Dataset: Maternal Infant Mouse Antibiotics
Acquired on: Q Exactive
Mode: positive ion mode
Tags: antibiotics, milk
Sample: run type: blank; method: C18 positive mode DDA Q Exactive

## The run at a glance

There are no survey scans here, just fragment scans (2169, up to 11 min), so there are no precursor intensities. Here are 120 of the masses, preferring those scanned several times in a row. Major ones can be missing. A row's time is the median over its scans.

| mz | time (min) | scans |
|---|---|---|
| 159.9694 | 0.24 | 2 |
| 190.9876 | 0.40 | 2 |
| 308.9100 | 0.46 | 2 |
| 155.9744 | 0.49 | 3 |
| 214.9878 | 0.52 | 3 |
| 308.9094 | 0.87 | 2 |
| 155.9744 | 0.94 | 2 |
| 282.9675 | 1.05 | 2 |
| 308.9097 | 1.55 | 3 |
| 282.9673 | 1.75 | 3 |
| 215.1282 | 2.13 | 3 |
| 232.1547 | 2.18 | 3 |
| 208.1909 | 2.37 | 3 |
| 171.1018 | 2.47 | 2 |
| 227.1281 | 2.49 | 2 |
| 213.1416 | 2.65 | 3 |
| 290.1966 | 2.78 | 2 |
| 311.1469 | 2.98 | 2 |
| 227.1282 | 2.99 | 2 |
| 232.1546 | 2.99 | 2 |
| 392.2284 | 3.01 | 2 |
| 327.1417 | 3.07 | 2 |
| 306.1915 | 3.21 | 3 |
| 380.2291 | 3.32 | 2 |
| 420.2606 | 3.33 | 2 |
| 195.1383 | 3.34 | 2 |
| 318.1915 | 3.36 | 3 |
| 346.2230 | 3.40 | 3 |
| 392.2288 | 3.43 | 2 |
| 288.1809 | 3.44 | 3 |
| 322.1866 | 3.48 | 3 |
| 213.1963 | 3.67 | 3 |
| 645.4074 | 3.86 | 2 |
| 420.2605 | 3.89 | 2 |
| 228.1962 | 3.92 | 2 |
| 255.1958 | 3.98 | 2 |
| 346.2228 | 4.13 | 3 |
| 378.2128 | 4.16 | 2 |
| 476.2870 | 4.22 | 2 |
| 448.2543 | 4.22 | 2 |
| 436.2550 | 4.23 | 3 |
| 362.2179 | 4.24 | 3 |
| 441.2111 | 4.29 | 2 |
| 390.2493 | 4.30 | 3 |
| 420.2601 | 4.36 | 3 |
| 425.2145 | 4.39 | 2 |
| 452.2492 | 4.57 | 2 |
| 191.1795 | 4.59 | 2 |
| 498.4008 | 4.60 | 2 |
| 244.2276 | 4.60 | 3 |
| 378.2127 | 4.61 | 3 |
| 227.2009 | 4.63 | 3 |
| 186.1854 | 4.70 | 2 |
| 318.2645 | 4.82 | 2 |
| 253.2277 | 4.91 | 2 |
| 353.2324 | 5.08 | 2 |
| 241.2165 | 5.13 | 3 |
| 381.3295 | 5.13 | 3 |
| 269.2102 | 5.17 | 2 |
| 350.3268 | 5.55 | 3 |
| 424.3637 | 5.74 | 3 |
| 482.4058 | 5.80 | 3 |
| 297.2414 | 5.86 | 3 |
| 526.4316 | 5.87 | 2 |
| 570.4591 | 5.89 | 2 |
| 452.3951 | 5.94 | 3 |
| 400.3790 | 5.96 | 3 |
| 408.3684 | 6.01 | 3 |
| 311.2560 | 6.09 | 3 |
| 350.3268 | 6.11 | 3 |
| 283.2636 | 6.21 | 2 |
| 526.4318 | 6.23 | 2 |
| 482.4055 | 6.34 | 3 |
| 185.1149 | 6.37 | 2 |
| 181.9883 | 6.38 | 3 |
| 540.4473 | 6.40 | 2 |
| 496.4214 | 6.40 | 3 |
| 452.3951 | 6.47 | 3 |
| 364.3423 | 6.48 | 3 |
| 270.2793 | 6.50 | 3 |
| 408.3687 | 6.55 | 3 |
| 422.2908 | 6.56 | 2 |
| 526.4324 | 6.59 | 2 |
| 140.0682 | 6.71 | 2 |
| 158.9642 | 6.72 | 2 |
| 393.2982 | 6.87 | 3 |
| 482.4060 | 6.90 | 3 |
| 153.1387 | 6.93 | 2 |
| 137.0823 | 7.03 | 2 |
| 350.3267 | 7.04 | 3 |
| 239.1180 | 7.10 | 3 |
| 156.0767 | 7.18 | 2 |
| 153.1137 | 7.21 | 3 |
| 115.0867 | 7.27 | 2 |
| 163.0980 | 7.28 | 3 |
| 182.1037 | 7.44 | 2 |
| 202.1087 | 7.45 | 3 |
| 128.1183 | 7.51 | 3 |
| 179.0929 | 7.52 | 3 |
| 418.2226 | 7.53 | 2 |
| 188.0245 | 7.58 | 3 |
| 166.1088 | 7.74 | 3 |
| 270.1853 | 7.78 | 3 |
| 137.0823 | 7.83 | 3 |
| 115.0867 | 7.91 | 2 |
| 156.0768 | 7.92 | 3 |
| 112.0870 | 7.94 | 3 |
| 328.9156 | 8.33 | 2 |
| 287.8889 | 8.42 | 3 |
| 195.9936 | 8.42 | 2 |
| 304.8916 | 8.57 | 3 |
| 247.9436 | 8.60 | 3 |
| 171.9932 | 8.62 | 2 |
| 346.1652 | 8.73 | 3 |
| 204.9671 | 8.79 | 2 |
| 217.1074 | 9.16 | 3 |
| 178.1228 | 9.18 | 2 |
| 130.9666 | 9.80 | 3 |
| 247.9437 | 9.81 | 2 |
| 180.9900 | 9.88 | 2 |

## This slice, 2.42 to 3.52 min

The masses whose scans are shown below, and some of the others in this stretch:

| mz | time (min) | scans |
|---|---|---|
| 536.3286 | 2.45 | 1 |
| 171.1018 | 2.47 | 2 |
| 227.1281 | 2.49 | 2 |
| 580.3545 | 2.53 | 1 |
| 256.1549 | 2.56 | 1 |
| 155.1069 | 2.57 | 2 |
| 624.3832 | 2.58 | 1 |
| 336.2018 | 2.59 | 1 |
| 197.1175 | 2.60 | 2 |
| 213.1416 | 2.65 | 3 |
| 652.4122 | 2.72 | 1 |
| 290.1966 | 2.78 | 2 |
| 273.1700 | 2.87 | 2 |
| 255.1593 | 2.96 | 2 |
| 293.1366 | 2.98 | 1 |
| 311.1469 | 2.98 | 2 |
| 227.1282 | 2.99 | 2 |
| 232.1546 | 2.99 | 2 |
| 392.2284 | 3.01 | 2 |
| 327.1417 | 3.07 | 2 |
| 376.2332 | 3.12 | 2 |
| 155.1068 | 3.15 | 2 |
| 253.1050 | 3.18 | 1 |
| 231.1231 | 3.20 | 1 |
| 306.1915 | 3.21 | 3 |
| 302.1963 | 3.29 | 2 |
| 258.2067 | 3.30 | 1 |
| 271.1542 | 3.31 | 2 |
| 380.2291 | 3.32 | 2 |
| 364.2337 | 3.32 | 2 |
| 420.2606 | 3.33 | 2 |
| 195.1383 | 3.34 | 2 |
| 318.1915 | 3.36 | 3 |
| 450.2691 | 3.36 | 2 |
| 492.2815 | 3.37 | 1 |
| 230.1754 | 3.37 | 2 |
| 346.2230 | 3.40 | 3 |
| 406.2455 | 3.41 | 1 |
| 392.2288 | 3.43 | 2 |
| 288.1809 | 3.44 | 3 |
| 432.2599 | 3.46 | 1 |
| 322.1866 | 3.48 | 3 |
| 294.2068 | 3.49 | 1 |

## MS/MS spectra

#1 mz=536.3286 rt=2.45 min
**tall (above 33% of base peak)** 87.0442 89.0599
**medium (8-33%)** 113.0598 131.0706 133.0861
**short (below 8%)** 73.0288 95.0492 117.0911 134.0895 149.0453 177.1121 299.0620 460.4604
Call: Ion C22H50NO13+, likely [M+NH4]+ of C22H46O13; structure open. Estimated probability 0.82.
Peaks: 177.1121 C8H17O4+ | 149.0453 C5H9O5+ | 133.0861 C6H13O3+ | 131.0706 C6H11O3+ | 117.0911 C6H13O2+ | 113.0598 C6H9O2+ | 95.0492 C6H7O+ | 89.0599 C4H9O2+ | 87.0442 C4H7O2+ | 73.0288 C3H5O2+

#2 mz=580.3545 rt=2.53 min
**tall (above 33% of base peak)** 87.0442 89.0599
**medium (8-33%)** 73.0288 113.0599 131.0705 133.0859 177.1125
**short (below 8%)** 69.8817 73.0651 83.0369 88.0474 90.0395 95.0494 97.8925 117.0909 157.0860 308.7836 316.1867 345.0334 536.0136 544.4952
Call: Best ion formula, uncertain: C24H54NO14+. Estimated probability 0.66.
Chance of each structure for C24H50O14 [M+NH4]+: 20% OCCOCCOCCOCCOCCOCCOCCOCCOCCOCCOCCOCCOO | 4% OCCOCCOCCOCCOCCOCCOOCCOCCOCCOCCOCCOCCO | 76% other
Peaks: 177.1125 C8H17O4+ | 157.0860 C8H13O3+ | 133.0859 C6H13O3+ | 131.0705 C6H11O3+ | 117.0909 C6H13O2+ | 113.0599 C6H9O2+ | 95.0494 C6H7O+ | 89.0599 C4H9O2+ | 87.0442 C4H7O2+ | 73.0651 C4H9O+ | 73.0288 C3H5O2+

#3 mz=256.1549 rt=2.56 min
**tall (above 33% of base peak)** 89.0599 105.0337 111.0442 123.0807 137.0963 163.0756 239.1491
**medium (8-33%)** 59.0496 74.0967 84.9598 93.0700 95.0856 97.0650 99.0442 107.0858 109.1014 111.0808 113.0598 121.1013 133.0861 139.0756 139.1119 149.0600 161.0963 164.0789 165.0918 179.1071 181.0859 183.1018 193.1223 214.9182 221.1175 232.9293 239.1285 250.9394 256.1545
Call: Best ion formula, uncertain: C13H22NO4+. Estimated probability 0.59.
Peaks: 256.1545 C13H22NO4+ (precursor) | 239.1285 C13H19O4+ (NH3 lost) | 221.1175 C13H17O3+ (H2O + NH3 lost) | 193.1223 C12H17O2+ (CH5NO2 lost) | 183.1018 C10H15O3+ (C3H7NO lost) | 181.0859 C10H13O3+ (C3H9NO lost) | 179.1071 C11H15O2+ (C2H7NO2 lost) | 165.0918 C10H13O2+ (C3H9NO2 lost) | 163.0756 C10H11O2+ | 161.0963 C11H13O+ | 139.1119 C9H15O+ | 139.0756 C8H11O2+ | 137.0963 C9H13O+ | 133.0861 C6H13O3+ | 121.1013 C9H13+ | 113.0598 C6H9O2+ | 111.0808 C7H11O+ | 111.0442 C6H7O2+ | 109.1014 C8H13+ | 107.0858 C8H11+ | 105.0337 C7H5O+ | 99.0442 C5H7O2+ | 97.0650 C6H9O+ | 95.0856 C7H11+ | 93.0700 C7H9+ | 89.0599 C4H9O2+ | 74.0967 C4H12N+ | 59.0496 C3H7O+

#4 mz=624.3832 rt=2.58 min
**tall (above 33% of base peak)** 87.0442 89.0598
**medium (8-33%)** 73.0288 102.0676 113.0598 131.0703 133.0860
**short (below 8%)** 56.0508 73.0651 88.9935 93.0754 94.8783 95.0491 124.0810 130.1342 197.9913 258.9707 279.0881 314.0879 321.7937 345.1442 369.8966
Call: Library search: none. No confident formula. Low-mass fragments fit 133.0860 C6H13O3+, 131.0703 C6H11O3+, 130.1342 C6H16N3+, 113.0598 C6H9O2+, 95.0491 C6H7O+, 89.0598 C4H9O2+, 87.0442 C4H7O2+, 73.0651 C4H9O+, 73.0288 C3H5O2+. Commonly read as 133.0860 (polyethylene glycol unit), 89.0598 (polyethylene glycol unit), though other structures fit.

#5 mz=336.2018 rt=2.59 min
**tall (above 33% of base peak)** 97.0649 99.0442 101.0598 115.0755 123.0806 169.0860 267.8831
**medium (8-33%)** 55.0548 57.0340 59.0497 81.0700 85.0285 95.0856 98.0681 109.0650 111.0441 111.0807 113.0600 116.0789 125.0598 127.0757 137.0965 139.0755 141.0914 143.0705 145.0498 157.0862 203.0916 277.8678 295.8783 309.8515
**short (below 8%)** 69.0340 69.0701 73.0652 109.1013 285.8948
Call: Ion C15H30NO7+, likely [M+NH4]+ of C15H26O7; structure open. Estimated probability 0.87.
Peaks: 203.0916 C9H15O5+ | 169.0860 C9H13O3+ | 157.0862 C8H13O3+ | 145.0498 C6H9O4+ | 143.0705 C7H11O3+ | 141.0914 C8H13O2+ | 139.0755 C8H11O2+ | 137.0965 C9H13O+ | 127.0757 C7H11O2+ | 125.0598 C7H9O2+ | 115.0755 C6H11O2+ | 113.0600 C6H9O2+ | 111.0807 C7H11O+ | 111.0441 C6H7O2+ | 109.1013 C8H13+ | 109.0650 C7H9O+ | 101.0598 C5H9O2+ | 99.0442 C5H7O2+ | 97.0649 C6H9O+ | 95.0856 C7H11+ | 85.0285 C4H5O2+ | 81.0700 C6H9+ | 73.0652 C4H9O+ | 69.0701 C5H9+ | 69.0340 C4H5O+ | 59.0497 C3H7O+ | 57.0340 C3H5O+ | 55.0548 C4H7+

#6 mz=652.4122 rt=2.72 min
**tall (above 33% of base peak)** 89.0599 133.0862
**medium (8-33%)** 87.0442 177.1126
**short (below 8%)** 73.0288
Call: Likely HO-PEG14-OH, OCCOCCOCCOCCOCCOCCOCCOCCOCCOCCOCCOCCOCCOCCO (C28H58O15, [M+NH4]+). Estimated probability 0.84. Class: Organooxygen compounds.
Chance of each structure for C28H58O15 [M+NH4]+: 84% HO-PEG14-OH, OCCOCCOCCOCCOCCOCCOCCOCCOCCOCCOCCOCCOCCOCCO | 16% other
Peaks: 177.1126 C8H17O4+ | 133.0862 C6H13O3+ | 89.0599 C4H9O2+ | 87.0442 C4H7O2+ | 73.0288 C3H5O2+

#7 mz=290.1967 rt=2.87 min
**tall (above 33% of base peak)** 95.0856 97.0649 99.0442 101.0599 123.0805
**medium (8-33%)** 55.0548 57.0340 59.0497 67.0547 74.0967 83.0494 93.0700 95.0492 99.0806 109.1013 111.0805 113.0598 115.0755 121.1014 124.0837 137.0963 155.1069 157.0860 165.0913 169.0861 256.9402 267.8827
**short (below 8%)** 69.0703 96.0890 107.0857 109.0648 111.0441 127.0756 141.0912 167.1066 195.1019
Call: Best ion formula, uncertain: C14H28NO5+. This scan alone may not settle the call. Estimated probability 0.78.
Peaks: 195.1019 C11H15O3+ | 157.0860 C8H13O3+ | 155.1069 C9H15O2+ | 141.0912 C8H13O2+ | 137.0963 C9H13O+ | 127.0756 C7H11O2+ | 121.1014 C9H13+ | 115.0755 C6H11O2+ | 113.0598 C6H9O2+ | 111.0805 C7H11O+ | 111.0441 C6H7O2+ | 109.1013 C8H13+ | 109.0648 C7H9O+ | 107.0857 C8H11+ | 101.0599 C5H9O2+ | 99.0806 C6H11O+ | 99.0442 C5H7O2+ | 97.0649 C6H9O+ | 95.0856 C7H11+ | 95.0492 C6H7O+ | 93.0700 C7H9+ | 83.0494 C5H7O+ | 74.0967 C4H12N+ | 69.0703 C5H9+ | 67.0547 C5H7+ | 59.0497 C3H7O+ | 57.0340 C3H5O+ | 55.0548 C4H7+

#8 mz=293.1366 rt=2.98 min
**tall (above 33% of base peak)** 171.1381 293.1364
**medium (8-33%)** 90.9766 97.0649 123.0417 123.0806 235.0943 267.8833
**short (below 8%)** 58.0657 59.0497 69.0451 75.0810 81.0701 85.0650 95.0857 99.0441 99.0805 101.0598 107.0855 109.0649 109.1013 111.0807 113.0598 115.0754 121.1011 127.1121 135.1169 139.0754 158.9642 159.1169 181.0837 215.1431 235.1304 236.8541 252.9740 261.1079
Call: Best ion formula, uncertain: C14H22NaO5+. Estimated probability 0.57.
Peaks: 293.1364 C14H22NaO5+ (precursor) | 235.1304 C12H20NaO3+ (C2H2O2 lost) | 235.0943 C11H16NaO4+ (C3H6O lost) | 181.0837 C8H14NaO3+ | 171.1381 C10H19O2+ | 159.1169 C12H15+ | 139.0754 C8H11O2+ | 135.1169 C10H15+ | 127.1121 C8H15O+ | 123.0417 C5H8NaO2+ | 121.1011 C9H13+ | 115.0754 C6H11O2+ | 113.0598 C6H9O2+ | 111.0807 C7H11O+ | 109.1013 C8H13+ | 109.0649 C7H9O+ | 107.0855 C8H11+ | 101.0598 C5H9O2+ | 99.0805 C6H11O+ | 99.0441 C5H7O2+ | 97.0649 C6H9O+ | 95.0857 C7H11+ | 85.0650 C5H9O+ | 81.0701 C6H9+ | 75.0810 C4H11O+ | 59.0497 C3H7O+

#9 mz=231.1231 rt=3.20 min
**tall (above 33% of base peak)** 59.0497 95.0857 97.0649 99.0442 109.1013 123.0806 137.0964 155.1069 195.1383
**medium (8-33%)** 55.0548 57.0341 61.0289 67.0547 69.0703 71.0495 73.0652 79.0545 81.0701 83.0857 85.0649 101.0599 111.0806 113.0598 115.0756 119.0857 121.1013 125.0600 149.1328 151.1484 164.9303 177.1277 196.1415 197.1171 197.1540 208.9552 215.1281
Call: Best ion formula, uncertain: C11H19O5+. Estimated probability 0.56.
Peaks: 155.1069 C9H15O2+ (C2H4O3 lost) | 137.0964 C9H13O+ (C2H6O4 lost) | 125.0600 C7H9O2+ | 121.1013 C9H13+ | 119.0857 C9H11+ | 115.0756 C6H11O2+ | 113.0598 C6H9O2+ | 111.0806 C7H11O+ | 109.1013 C8H13+ | 101.0599 C5H9O2+ | 99.0442 C5H7O2+ | 97.0649 C6H9O+ | 95.0857 C7H11+ | 85.0649 C5H9O+ | 83.0857 C6H11+ | 81.0701 C6H9+ | 79.0545 C6H7+ | 73.0652 C4H9O+ | 71.0495 C4H7O+ | 69.0703 C5H9+ | 67.0547 C5H7+ | 61.0289 C2H5O2+ | 59.0497 C3H7O+ | 57.0341 C3H5O+ | 55.0548 C4H7+

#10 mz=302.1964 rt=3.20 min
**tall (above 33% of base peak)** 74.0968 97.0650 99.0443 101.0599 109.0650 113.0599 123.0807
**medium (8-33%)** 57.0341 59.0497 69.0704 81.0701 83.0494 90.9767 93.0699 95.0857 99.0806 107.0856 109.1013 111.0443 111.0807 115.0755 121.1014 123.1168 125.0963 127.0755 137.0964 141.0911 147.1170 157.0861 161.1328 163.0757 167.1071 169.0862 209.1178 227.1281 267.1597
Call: Ion formula C15H28NO5+; adduct and structure open. This scan alone may not settle the call. Estimated probability 0.96.
Peaks: 267.1597 C15H23O4+ (H2O + NH3 lost) | 227.1281 C12H19O4+ (C3H9NO lost) | 209.1178 C12H17O3+ | 169.0862 C9H13O3+ | 167.1071 C10H15O2+ | 163.0757 C10H11O2+ | 161.1328 C12H17+ | 157.0861 C8H13O3+ | 147.1170 C11H15+ | 141.0911 C8H13O2+ | 137.0964 C9H13O+ | 127.0755 C7H11O2+ | 125.0963 C8H13O+ | 123.1168 C9H15+ | 121.1014 C9H13+ | 115.0755 C6H11O2+ | 113.0599 C6H9O2+ | 111.0807 C7H11O+ | 111.0443 C6H7O2+ | 109.1013 C8H13+ | 109.0650 C7H9O+ | 107.0856 C8H11+ | 101.0599 C5H9O2+ | 99.0806 C6H11O+ | 99.0443 C5H7O2+ | 97.0650 C6H9O+ | 95.0857 C7H11+ | 93.0699 C7H9+ | 83.0494 C5H7O+ | 81.0701 C6H9+ | 69.0704 C5H9+ | 59.0497 C3H7O+ | 57.0341 C3H5O+

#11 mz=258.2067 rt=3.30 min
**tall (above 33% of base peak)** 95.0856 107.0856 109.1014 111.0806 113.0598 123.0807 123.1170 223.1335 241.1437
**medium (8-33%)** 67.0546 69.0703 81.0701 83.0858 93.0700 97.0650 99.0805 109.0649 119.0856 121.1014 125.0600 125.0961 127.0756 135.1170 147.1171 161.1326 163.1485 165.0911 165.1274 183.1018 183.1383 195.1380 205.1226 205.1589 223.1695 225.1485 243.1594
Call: Ion C14H28NO3+, likely [M+NH4]+ of C14H24O3; structure open. Estimated probability 0.76.
Peaks: 223.1695 C14H23O2+ (H2O + NH3 lost) | 205.1589 C14H21O+ (2 H2O + NH3 lost) | 195.1380 C12H19O2+ | 183.1383 C11H19O2+ (C3H9NO lost) | 165.1274 C11H17O+ | 163.1485 C12H19+ | 161.1326 C12H17+ | 147.1171 C11H15+ | 135.1170 C10H15+ | 127.0756 C7H11O2+ | 125.0961 C8H13O+ | 125.0600 C7H9O2+ | 123.1170 C9H15+ | 121.1014 C9H13+ | 119.0856 C9H11+ | 113.0598 C6H9O2+ | 111.0806 C7H11O+ | 109.1014 C8H13+ | 109.0649 C7H9O+ | 107.0856 C8H11+ | 99.0805 C6H11O+ | 97.0650 C6H9O+ | 95.0856 C7H11+ | 93.0700 C7H9+ | 83.0858 C6H11+ | 81.0701 C6H9+ | 69.0703 C5H9+ | 67.0546 C5H7+

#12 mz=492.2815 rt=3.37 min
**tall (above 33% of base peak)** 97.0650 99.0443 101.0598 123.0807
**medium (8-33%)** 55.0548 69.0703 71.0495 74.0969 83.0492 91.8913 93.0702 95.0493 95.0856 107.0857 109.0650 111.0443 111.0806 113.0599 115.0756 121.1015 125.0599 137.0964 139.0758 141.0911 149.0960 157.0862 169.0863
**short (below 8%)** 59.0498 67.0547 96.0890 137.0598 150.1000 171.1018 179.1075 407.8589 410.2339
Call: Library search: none. Candidate ion formulas, none certain: C23H42NO10+, score 0.77; C24H46NO5S2+, score 0.10. Assuming C23H42NO10+: fragments: 179.1075 C11H15O2+, 171.1018 C9H15O3+, 169.0863 C9H13O3+, 157.0862 C8H13O3+, 149.0960 C10H13O+, 141.0911 C8H13O2+, 139.0758 C8H11O2+, 137.0964 C9H13O+, 137.0598 C8H9O2+, 125.0599 C7H9O2+, 121.1015 C9H13+, 115.0756 C6H11O2+, 113.0599 C6H9O2+, 111.0806 C7H11O+, 111.0443 C6H7O2+, 109.0650 C7H9O+, 107.0857 C8H11+, 101.0598 C5H9O2+, 99.0443 C5H7O2+, 97.0650 C6H9O+, 95.0856 C7H11+, 95.0493 C6H7O+, 93.0702 C7H9+, 83.0492 C5H7O+, 71.0495 C4H7O+, 69.0703 C5H9+, 67.0547 C5H7+, 59.0498 C3H7O+, 55.0548 C4H7+.

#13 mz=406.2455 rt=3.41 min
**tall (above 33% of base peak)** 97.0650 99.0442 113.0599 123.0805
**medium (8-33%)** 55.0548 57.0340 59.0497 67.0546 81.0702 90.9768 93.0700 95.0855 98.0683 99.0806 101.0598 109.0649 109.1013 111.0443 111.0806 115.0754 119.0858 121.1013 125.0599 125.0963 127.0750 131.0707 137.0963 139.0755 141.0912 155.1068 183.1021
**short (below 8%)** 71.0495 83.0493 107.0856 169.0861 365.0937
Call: Ion C19H36NO8+, likely [M+NH4]+ of C19H32O8; structure open. Estimated probability 0.88.
Peaks: 183.1021 C10H15O3+ | 169.0861 C9H13O3+ | 155.1068 C9H15O2+ | 141.0912 C8H13O2+ | 139.0755 C8H11O2+ | 137.0963 C9H13O+ | 131.0707 C6H11O3+ | 127.0750 C7H11O2+ | 125.0963 C8H13O+ | 125.0599 C7H9O2+ | 121.1013 C9H13+ | 119.0858 C9H11+ | 115.0754 C6H11O2+ | 113.0599 C6H9O2+ | 111.0806 C7H11O+ | 111.0443 C6H7O2+ | 109.1013 C8H13+ | 109.0649 C7H9O+ | 107.0856 C8H11+ | 101.0598 C5H9O2+ | 99.0806 C6H11O+ | 99.0442 C5H7O2+ | 97.0650 C6H9O+ | 95.0855 C7H11+ | 93.0700 C7H9+ | 83.0493 C5H7O+ | 81.0702 C6H9+ | 71.0495 C4H7O+ | 67.0546 C5H7+ | 59.0497 C3H7O+ | 57.0340 C3H5O+ | 55.0548 C4H7+

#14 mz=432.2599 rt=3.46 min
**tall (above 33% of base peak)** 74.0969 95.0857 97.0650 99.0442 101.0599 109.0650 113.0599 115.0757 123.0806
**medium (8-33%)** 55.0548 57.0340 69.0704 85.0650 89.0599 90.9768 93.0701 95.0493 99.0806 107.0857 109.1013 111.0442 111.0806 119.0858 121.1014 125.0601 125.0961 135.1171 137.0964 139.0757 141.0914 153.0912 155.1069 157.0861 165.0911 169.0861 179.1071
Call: Best ion formula, uncertain: C21H38NO8+. Estimated probability 0.80.
Peaks: 179.1071 C11H15O2+ | 169.0861 C9H13O3+ | 165.0911 C10H13O2+ | 157.0861 C8H13O3+ | 155.1069 C9H15O2+ | 153.0912 C9H13O2+ | 141.0914 C8H13O2+ | 139.0757 C8H11O2+ | 137.0964 C9H13O+ | 135.1171 C10H15+ | 125.0961 C8H13O+ | 125.0601 C7H9O2+ | 121.1014 C9H13+ | 119.0858 C9H11+ | 115.0757 C6H11O2+ | 113.0599 C6H9O2+ | 111.0806 C7H11O+ | 111.0442 C6H7O2+ | 109.1013 C8H13+ | 109.0650 C7H9O+ | 107.0857 C8H11+ | 101.0599 C5H9O2+ | 99.0806 C6H11O+ | 99.0442 C5H7O2+ | 97.0650 C6H9O+ | 95.0857 C7H11+ | 95.0493 C6H7O+ | 93.0701 C7H9+ | 89.0599 C4H9O2+ | 85.0650 C5H9O+ | 69.0704 C5H9+ | 57.0340 C3H5O+ | 55.0548 C4H7+

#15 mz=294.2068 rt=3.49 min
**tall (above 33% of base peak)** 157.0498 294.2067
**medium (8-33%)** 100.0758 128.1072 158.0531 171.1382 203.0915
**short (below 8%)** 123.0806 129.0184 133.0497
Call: Best ion formula, uncertain: C17H28NO3+. Another ion of the same compound would help confirm this. Much of the strong signal is not assigned to this ion.

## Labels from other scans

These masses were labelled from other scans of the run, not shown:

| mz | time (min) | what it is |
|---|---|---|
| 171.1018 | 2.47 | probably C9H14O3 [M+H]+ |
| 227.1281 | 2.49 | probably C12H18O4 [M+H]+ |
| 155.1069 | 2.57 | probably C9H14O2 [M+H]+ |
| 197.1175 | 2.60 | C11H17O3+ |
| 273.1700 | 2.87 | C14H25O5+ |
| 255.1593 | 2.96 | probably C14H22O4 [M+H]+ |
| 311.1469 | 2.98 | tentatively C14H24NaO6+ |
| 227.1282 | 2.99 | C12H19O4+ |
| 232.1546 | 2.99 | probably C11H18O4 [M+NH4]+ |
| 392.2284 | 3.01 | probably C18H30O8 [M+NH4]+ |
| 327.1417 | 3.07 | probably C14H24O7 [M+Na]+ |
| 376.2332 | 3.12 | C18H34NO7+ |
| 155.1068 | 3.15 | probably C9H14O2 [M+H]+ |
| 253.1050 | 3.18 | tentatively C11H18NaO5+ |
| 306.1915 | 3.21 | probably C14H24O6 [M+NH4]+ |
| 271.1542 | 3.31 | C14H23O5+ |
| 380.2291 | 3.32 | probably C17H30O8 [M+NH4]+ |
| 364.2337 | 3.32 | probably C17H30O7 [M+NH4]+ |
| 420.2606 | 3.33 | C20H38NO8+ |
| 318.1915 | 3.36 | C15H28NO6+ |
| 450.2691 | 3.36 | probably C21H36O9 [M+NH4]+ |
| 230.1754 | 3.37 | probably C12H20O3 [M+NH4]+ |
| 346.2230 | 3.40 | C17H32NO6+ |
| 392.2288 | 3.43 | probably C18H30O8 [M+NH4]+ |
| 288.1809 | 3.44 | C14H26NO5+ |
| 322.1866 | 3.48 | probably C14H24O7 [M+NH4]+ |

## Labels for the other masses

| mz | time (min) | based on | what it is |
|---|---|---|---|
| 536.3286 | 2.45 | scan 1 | probably C22H46O13 [M+NH4]+ |
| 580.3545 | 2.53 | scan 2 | tentatively C24H54NO14+ |
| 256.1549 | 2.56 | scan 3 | tentatively C13H22NO4+ |
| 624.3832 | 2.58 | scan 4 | unknown |
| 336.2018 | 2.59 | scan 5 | probably C15H26O7 [M+NH4]+ |
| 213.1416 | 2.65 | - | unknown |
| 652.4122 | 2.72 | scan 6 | likely HO-PEG14-OH, C28H58O15 [M+NH4]+, usually a lab contaminant |
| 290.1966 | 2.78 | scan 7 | tentatively C14H28NO5+ |
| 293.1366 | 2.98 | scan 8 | tentatively C14H22NaO5+ |
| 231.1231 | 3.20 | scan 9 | tentatively C11H19O5+ |
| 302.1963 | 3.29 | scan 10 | probably C15H28NO5+ |
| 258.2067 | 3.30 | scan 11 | probably C14H24O3 [M+NH4]+ |
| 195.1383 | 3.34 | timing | probably [M+H-H2O]+ of the molecule that gives 230.1754 (C12H20O3) |
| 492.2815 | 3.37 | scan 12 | unknown |
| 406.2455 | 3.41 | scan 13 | probably C19H32O8 [M+NH4]+ |
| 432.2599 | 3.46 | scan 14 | tentatively C21H38NO8+ |
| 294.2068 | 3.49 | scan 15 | tentatively C17H28NO3+ (the spectrum may be mixed) |

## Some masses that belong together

- At 3.37 min, 2 masses probably come from one molecule, C12H20O3: 230.1754 [M+NH4]+ and 195.1383 [M+H-H2O]+.